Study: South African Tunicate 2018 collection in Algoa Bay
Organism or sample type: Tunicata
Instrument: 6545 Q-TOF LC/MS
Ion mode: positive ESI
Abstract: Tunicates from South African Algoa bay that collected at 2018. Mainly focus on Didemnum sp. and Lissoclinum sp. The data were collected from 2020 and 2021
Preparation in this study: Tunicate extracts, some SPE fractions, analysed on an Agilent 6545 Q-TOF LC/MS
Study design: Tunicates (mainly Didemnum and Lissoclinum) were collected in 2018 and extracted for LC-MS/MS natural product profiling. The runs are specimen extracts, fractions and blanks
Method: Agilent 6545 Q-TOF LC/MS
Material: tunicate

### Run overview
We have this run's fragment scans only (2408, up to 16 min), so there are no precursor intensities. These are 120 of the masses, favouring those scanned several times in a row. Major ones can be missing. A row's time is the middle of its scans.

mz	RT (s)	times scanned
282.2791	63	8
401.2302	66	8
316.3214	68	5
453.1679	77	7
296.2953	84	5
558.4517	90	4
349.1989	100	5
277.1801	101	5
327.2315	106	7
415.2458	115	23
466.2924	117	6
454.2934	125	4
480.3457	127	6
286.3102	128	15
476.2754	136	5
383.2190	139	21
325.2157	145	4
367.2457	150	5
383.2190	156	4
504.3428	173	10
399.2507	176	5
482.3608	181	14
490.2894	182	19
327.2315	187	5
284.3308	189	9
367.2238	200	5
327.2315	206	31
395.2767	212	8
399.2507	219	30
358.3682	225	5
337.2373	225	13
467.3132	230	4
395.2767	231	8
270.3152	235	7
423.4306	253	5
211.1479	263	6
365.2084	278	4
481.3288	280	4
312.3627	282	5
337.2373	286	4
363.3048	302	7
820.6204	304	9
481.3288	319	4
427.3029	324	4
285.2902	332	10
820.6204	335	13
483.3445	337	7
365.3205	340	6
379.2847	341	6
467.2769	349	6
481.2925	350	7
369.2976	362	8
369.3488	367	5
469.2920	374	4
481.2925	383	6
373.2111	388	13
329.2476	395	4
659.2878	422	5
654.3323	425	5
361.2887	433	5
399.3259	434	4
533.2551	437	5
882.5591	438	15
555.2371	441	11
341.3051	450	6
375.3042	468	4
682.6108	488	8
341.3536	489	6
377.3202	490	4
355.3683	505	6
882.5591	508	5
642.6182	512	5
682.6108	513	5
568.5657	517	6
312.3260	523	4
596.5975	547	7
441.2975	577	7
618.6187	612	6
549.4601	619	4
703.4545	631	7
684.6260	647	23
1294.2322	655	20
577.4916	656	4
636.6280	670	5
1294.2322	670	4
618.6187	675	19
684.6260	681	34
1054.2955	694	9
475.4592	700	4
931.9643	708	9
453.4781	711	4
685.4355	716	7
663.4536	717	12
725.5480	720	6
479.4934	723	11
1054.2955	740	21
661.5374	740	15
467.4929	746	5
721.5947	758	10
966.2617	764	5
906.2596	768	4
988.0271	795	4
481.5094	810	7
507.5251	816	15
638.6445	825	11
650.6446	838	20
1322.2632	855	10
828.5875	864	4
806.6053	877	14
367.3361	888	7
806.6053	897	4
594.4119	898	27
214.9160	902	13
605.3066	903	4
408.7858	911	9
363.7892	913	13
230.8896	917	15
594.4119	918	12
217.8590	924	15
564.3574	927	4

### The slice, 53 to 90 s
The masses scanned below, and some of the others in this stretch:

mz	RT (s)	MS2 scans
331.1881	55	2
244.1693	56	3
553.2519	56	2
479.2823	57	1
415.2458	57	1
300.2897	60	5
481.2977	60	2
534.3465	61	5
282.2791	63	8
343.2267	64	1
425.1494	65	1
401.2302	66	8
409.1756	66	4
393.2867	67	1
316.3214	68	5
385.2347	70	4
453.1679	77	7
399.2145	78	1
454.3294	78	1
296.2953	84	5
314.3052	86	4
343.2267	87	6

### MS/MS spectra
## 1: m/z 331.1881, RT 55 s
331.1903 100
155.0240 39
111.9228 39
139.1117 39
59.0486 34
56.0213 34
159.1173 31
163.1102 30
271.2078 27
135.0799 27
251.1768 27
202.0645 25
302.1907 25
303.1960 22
Low-mass fragments fit 159.1173 C12H15+, 139.1117 C9H15O+, 59.0486 C3H7O+.

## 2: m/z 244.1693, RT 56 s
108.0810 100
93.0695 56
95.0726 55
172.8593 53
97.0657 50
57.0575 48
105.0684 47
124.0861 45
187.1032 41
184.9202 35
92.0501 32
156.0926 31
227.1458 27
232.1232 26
Ion C16H22NO+, likely [M+H]+ of C16H21NO; structure open.
Peak assignments:
m/z 92.0501 C6H6N+
m/z 93.0695 C7H9+
m/z 97.0657 C6H9O+
m/z 108.0810 C7H10N+
m/z 156.0926 C12H12+•

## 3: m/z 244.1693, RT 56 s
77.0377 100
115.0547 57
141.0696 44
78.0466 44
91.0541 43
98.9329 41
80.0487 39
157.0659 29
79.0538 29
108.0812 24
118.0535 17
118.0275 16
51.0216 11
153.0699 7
Ion formula probably C16H22NO+.
Possible structures for C16H21NO [M+H]+ (probability):
Dienomycin C, CC1C(O)CCNC1C=CC=Cc1ccccc1, p=0.14
other, p=0.86
Peak assignments:
m/z 77.0377 C6H5+
m/z 78.0466 C6H6+•
m/z 79.0538 C6H7+
m/z 80.0487 C5H6N+
m/z 91.0541 C7H7+
m/z 108.0812 C7H10N+
m/z 115.0547 C9H7+
m/z 141.0696 C11H9+

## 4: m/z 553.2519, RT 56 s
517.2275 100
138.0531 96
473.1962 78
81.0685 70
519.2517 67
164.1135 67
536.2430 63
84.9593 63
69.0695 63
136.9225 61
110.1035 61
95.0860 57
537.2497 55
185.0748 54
Low-mass fragments fit 95.0860 C7H11+, 69.0695 C5H9+.

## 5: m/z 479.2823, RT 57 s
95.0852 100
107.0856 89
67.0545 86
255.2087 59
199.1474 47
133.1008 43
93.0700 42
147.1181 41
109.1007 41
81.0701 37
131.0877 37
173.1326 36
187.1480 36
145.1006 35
Low-mass fragments fit 173.1326 C13H17+, 145.1006 C11H13+, 133.1008 C10H13+, 109.1007 C8H13+, 107.0856 C8H11+, 95.0852 C7H11+, 93.0700 C7H9+, 81.0701 C6H9+, 67.0545 C5H7+.

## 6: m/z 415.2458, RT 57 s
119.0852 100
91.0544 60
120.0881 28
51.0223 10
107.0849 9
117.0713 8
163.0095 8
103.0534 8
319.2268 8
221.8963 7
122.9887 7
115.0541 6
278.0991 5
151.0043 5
Low-mass fragments fit 119.0852 C9H11+, 115.0541 C9H7+, 107.0849 C8H11+, 103.0534 C8H7+, 91.0544 C7H7+, 51.0223 C4H3+. Commonly read as 91.0544 (benzyl or tropylium), though other structures fit.

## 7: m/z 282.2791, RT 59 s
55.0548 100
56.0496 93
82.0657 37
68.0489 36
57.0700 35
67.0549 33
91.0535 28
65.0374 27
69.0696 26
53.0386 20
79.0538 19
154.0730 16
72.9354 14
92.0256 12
Ion formula C18H36NO+; adduct and structure open.
Peak assignments:
m/z 53.0386 C4H5+
m/z 55.0548 C4H7+
m/z 56.0496 C3H6N+
m/z 57.0700 C4H9+
m/z 67.0549 C5H7+
m/z 68.0489 C4H6N+
m/z 69.0696 C5H9+
m/z 79.0538 C6H7+
m/z 82.0657 C5H8N+
m/z 91.0535 C7H7+

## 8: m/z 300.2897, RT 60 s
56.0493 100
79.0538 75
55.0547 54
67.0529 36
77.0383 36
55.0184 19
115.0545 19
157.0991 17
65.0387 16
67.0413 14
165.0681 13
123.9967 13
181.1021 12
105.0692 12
Ion C18H38NO2+, likely [M+H]+ of C18H37NO2; structure open.
Peak assignments:
m/z 55.0184 C3H3O+
m/z 55.0547 C4H7+
m/z 56.0493 C3H6N+
m/z 65.0387 C5H5+
m/z 77.0383 C6H5+
m/z 79.0538 C6H7+
m/z 105.0692 C8H9+

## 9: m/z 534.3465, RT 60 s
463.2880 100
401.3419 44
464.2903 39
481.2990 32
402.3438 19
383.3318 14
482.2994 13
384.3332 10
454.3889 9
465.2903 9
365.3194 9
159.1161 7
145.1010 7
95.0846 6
Ion C27H52NO7S+, likely [M+NH4]+ of C27H48O7S; structure open.

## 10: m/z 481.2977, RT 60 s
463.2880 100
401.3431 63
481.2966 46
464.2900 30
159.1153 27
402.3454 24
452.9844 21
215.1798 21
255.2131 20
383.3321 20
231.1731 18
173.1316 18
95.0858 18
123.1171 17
Appears at about the same time as scan 9, and the two masses fit one molecule, C27H48O7S, as [M+NH4]+ there and [M+H-2H2O]+ here. That would make the ion C27H45O5S+.
Peak assignments:
m/z 95.0858 C7H11+
m/z 123.1171 C9H15+
m/z 173.1316 C13H17+
m/z 215.1798 C16H23+
m/z 231.1731 C16H23O+
m/z 255.2131 C16H31S+
m/z 383.3321 C27H43O+ (H2O4S lost)
m/z 401.3431 C27H45O2+ (SO3 lost)
m/z 463.2880 C27H43O4S+ (H2O lost)
m/z 481.2966 C27H45O5S+ precursor

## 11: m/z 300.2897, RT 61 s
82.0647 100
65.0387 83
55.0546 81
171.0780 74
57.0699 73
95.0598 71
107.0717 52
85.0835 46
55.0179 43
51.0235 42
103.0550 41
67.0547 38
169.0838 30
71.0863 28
Ion formula C18H38NO2+; adduct and structure open.
Possible structures for C18H37NO2 [M+H]+ (probability):
3-dehydro-sphinganine, CCCCCCCCCCCCCCCC(=O)C(N)CO, p=0.11
2-aminoethyl hexadecanoate, CCCCCCCCCCCCCCCC(=O)OCCN, p=0.05
other, p=0.84
Peak assignments:
m/z 51.0235 C4H3+
m/z 55.0179 C3H3O+
m/z 55.0546 C4H7+
m/z 57.0699 C4H9+
m/z 65.0387 C5H5+
m/z 67.0547 C5H7+
m/z 71.0863 C5H11+
m/z 82.0647 C5H8N+

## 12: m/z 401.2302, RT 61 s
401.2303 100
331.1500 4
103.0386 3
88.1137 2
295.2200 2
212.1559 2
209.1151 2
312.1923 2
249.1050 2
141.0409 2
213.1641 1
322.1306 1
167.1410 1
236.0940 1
Ion formula probably C22H34NaO5+.

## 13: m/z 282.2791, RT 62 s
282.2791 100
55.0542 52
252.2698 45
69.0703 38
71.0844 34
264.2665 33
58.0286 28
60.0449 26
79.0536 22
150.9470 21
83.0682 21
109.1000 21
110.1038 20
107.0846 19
Ion formula C18H36NO+; adduct and structure open.
Peak assignments:
m/z 55.0542 C4H7+
m/z 58.0286 C2H4NO+
m/z 60.0449 C2H6NO+
m/z 69.0703 C5H9+
m/z 79.0536 C6H7+
m/z 107.0846 C8H11+
m/z 252.2698 C17H34N+ (CH2O lost)
m/z 282.2791 C18H36NO+ precursor

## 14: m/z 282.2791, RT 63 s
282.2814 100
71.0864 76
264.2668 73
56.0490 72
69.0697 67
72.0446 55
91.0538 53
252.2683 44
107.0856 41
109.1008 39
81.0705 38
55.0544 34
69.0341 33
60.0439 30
Mass differences fit CH2O to 252.2683. Low-mass fragments fit 109.1008 C8H13+, 81.0705 C6H9+, 72.0446 C3H6NO+, 69.0697 C5H9+, 69.0341 C4H5O+, 60.0439 C2H6NO+, 56.0490 C3H6N+, 55.0544 C4H7+.

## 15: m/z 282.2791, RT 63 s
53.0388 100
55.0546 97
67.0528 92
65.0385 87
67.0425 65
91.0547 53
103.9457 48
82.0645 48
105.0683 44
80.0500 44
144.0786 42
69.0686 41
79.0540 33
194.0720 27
Ion formula C18H36NO+; adduct and structure open.
Peak assignments:
m/z 53.0388 C4H5+
m/z 55.0546 C4H7+
m/z 65.0385 C5H5+
m/z 79.0540 C6H7+
m/z 80.0500 C5H6N+
m/z 82.0645 C5H8N+
m/z 91.0547 C7H7+

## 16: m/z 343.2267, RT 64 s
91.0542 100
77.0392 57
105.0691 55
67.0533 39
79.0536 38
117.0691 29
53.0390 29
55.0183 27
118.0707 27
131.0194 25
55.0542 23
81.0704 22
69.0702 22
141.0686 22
Ion C22H31O3+, likely [M+H]+ of C22H30O3; structure open.
Peak assignments:
m/z 53.0390 C4H5+
m/z 55.0183 C3H3O+
m/z 55.0542 C4H7+
m/z 67.0533 C5H7+
m/z 69.0702 C5H9+
m/z 77.0392 C6H5+
m/z 79.0536 C6H7+
m/z 81.0704 C6H9+
m/z 91.0542 C7H7+
m/z 105.0691 C8H9+
m/z 117.0691 C9H9+

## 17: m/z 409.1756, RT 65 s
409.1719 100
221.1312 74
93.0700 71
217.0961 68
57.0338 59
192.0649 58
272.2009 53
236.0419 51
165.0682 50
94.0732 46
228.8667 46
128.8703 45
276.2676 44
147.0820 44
Low-mass fragments fit 93.0700 C7H9+, 57.0338 C3H5O+.

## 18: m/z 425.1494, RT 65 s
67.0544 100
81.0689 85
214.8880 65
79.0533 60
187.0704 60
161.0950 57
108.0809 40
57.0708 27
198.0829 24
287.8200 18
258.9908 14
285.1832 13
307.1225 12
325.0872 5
Low-mass fragments fit 108.0809 C7H10N+, 79.0533 C6H7+, 67.0544 C5H7+.

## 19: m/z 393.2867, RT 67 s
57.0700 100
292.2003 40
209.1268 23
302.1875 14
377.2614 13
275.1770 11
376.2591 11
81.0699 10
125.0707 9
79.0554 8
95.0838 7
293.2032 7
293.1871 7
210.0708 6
[M+NH4]+ of C21H33N3O3; best candidate, uncertain: CC(C)(C)C(=O)Nc1cc(NC(=O)C(C)(C)C)cc(NC(=O)C(C)(C)C)c1.
Possible structures for C21H33N3O3 [M+NH4]+ (probability):
CC(C)(C)C(=O)Nc1cc(NC(=O)C(C)(C)C)cc(NC(=O)C(C)(C)C)c1, p=0.67
CC(C)(C)C(=O)Nc1cccc(NC(=O)C(C)(C)C)c1NC(=O)C(C)(C)C, p=0.04
other, p=0.29
Peak assignments:
m/z 57.0700 C4H9+
m/z 81.0699 C6H9+
m/z 125.0707 C6H9N2O+
m/z 292.2003 C16H26N3O2+
m/z 293.1871 C16H25N2O3+
m/z 302.1875 C19H26O3+•
m/z 376.2591 C21H34N3O3+ (NH3 lost)

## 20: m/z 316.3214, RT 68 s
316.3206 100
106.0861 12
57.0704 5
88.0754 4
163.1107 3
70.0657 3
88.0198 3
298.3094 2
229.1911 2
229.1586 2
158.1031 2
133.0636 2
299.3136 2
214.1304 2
Ion C19H42NO2+, likely [M+H]+ of C19H41NO2; structure open.
Possible structures (probability):
2-[2-hydroxyethyl(pentadecyl)amino]ethanol, CCCCCCCCCCCCCCCN(CCO)CCO as [M+H]+, p=0.38
FA 19:0, CCCCCCCCCCCCCCCCCCC(=O)O as [M+NH4]+, p=0.12
Methyl stearate, CCCCCCCCCCCCCCCCCC(=O)OC as [M+NH4]+, p=0.08
other, p=0.42
Peak assignments:
m/z 57.0704 C4H9+
m/z 70.0657 C4H8N+
m/z 88.0754 C4H10NO+
m/z 106.0861 C4H12NO2+
m/z 298.3094 C19H40NO+ (H2O lost)
m/z 316.3206 C19H42NO2+ precursor

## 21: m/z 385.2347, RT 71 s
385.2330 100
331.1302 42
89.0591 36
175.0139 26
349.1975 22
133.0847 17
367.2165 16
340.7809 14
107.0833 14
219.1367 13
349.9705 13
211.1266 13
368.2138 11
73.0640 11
Ion formula probably C22H34NaO4+. This scan alone may not settle the call.

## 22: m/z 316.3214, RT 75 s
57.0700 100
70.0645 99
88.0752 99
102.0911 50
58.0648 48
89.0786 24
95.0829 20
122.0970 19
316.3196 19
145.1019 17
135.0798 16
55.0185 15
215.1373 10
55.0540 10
Ion formula C19H42NO2+; adduct and structure open.
Peak assignments:
m/z 55.0185 C3H3O+
m/z 55.0540 C4H7+
m/z 57.0700 C4H9+
m/z 316.3196 C19H42NO2+ precursor

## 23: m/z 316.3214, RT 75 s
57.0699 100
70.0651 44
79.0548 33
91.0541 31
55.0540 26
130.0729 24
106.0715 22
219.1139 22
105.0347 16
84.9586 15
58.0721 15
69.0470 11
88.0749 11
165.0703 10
Ion formula C19H42NO2+; adduct and structure open.
Peak assignments:
m/z 55.0540 C4H7+
m/z 57.0699 C4H9+
m/z 79.0548 C6H7+

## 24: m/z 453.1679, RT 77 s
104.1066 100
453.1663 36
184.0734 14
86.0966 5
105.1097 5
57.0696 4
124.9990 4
Ion formula probably C24H30KO6+. This scan alone may not settle the call. Much of the strong signal is not assigned to this ion.

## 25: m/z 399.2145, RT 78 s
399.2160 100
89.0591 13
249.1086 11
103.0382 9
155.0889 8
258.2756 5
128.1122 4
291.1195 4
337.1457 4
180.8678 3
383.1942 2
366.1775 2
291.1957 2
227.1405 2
Low-mass fragments fit 103.0382 C4H7O3+, 89.0591 C4H9O2+. Commonly read as 89.0591 (polyethylene glycol unit), though other structures fit.

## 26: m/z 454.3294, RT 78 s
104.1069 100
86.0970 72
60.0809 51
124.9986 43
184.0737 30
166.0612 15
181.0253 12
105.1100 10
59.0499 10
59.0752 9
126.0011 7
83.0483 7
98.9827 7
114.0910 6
Likely the lipid LPC O-14:0 (C22H48NO6P, [M+H]+).
Peak assignments:
m/z 59.0499 C3H7O+
m/z 60.0809 C3H10N+
m/z 83.0483 C5H7O+
m/z 86.0970 C5H12N+
m/z 104.1069 C5H14NO+
m/z 114.0910 C6H12NO+
m/z 181.0253 C5H10O5P+
m/z 184.0737 C5H15NO4P+

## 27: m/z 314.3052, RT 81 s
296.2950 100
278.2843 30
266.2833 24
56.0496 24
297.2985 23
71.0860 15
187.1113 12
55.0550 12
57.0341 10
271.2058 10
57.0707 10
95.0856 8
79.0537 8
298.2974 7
Tentatively the lipid SPB 19:1;O2 (C19H39NO2, [M+H]+).
Peak assignments:
m/z 55.0550 C4H7+
m/z 56.0496 C3H6N+
m/z 57.0341 C3H5O+
m/z 57.0707 C4H9+
m/z 71.0860 C5H11+
m/z 79.0537 C6H7+
m/z 95.0856 C7H11+
m/z 266.2833 C18H36N+ (CH4O2 lost)
m/z 278.2843 C19H36N+ (2 H2O lost)
m/z 296.2950 C19H38NO+ (H2O lost)

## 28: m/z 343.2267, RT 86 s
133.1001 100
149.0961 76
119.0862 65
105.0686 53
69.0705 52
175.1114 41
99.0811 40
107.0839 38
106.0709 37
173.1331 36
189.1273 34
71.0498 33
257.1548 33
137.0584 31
Ion formula C22H31O3+; adduct and structure open.
Peak assignments:
m/z 69.0705 C5H9+
m/z 71.0498 C4H7O+
m/z 99.0811 C6H11O+
m/z 119.0862 C9H11+
m/z 133.1001 C10H13+
m/z 149.0961 C10H13O+
m/z 173.1331 C13H17+
m/z 175.1114 C12H15O+
m/z 189.1273 C13H17O+
m/z 257.1548 C17H21O2+ (C5H10O lost)

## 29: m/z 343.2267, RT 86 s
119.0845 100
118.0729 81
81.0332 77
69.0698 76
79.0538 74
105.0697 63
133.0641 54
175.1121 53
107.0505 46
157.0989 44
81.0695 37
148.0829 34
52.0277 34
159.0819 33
Ion formula C22H31O3+; adduct and structure open.
Peak assignments:
m/z 69.0698 C5H9+
m/z 79.0538 C6H7+
m/z 81.0332 C5H5O+
m/z 81.0695 C6H9+
m/z 105.0697 C8H9+
m/z 119.0845 C9H11+
m/z 133.0641 C9H9O+
m/z 175.1121 C12H15O+

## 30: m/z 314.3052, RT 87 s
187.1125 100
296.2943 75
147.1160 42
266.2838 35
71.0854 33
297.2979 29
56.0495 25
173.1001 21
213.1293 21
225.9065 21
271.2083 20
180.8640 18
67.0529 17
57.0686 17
Ion formula probably C19H40NO2+. Much of the strong signal is not assigned to this ion.

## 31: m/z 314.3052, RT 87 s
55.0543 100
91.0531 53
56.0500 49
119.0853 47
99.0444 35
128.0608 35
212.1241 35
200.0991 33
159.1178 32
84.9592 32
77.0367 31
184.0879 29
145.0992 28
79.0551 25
Ion formula probably C19H40NO2+.

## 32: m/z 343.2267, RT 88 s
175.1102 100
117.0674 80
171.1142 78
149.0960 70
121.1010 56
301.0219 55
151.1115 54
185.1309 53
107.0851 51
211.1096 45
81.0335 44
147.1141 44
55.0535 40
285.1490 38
Ion formula probably C22H31O3+.

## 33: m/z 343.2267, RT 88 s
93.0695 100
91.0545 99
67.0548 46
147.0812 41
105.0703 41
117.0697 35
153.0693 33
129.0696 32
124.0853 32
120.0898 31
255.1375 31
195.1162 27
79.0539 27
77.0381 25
Ion formula C22H31O3+; adduct and structure open.
Peak assignments:
m/z 67.0548 C5H7+
m/z 77.0381 C6H5+
m/z 79.0539 C6H7+
m/z 91.0545 C7H7+
m/z 93.0695 C7H9+
m/z 105.0703 C8H9+
m/z 117.0697 C9H9+
m/z 129.0696 C10H9+
m/z 147.0812 C10H11O+
m/z 153.0693 C12H9+
m/z 195.1162 C15H15+
m/z 255.1375 C17H19O2+ (C5H12O lost)

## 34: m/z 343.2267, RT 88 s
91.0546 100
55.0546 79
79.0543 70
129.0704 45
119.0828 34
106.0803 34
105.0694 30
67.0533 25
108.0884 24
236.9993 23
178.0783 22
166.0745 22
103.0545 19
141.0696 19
Ion formula C22H31O3+; adduct and structure open.
Peak assignments:
m/z 55.0546 C4H7+
m/z 67.0533 C5H7+
m/z 79.0543 C6H7+
m/z 91.0546 C7H7+
m/z 103.0545 C8H7+
m/z 105.0694 C8H9+
m/z 129.0704 C10H9+
m/z 141.0696 C11H9+
m/z 178.0783 C14H10+•

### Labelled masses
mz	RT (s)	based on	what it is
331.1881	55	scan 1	unknown
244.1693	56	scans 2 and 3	probably C16H21NO [M+H]+
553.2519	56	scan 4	unknown
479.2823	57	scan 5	unknown
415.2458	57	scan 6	unknown
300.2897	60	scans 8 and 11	probably C18H37NO2 [M+H]+
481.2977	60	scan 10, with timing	probably [M+H-2H2O]+ of the molecule that gives 534.3465 (C27H48O7S)
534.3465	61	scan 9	probably C27H48O7S [M+NH4]+
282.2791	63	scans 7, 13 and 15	C18H36NO+
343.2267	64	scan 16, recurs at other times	probably C22H30O3 [M+H]+ (perhaps background, or a peak's tail)
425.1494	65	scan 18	unknown
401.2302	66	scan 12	tentatively C22H34NaO5+
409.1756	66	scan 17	unknown
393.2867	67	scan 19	tentatively CC(C)(C)C(=O)Nc1cc(NC(=O)C(C)(C)C)cc(NC(=O)C(C)(C)C)c1, C21H33N3O3 [M+NH4]+, usually a lab contaminant
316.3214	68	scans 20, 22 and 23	probably C19H41NO2 [M+H]+
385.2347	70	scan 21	tentatively C22H34NaO4+
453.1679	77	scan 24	tentatively C24H30KO6+ (the spectrum may be mixed)
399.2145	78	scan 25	unknown
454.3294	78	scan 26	likely LPC O-14:0, C22H48NO6P [M+H]+
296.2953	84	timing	probably [M+H-H2O]+ of the molecule that gives 314.3052 (tentatively SPB 19:1;O2)
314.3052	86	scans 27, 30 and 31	tentatively SPB 19:1;O2, C19H39NO2 [M+H]+
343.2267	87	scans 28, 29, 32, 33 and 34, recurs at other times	C22H31O3+ (perhaps background, or a peak's tail)

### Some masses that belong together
- At 61 s, 2 masses probably come from one molecule, C27H48O7S: 534.3465 [M+NH4]+ and 481.2977 [M+H-2H2O]+.
- At 86 s, 2 masses probably come from one molecule, tentatively SPB 19:1;O2 (C19H39NO2): 314.3052 [M+H]+ and 296.2953 [M+H-H2O]+.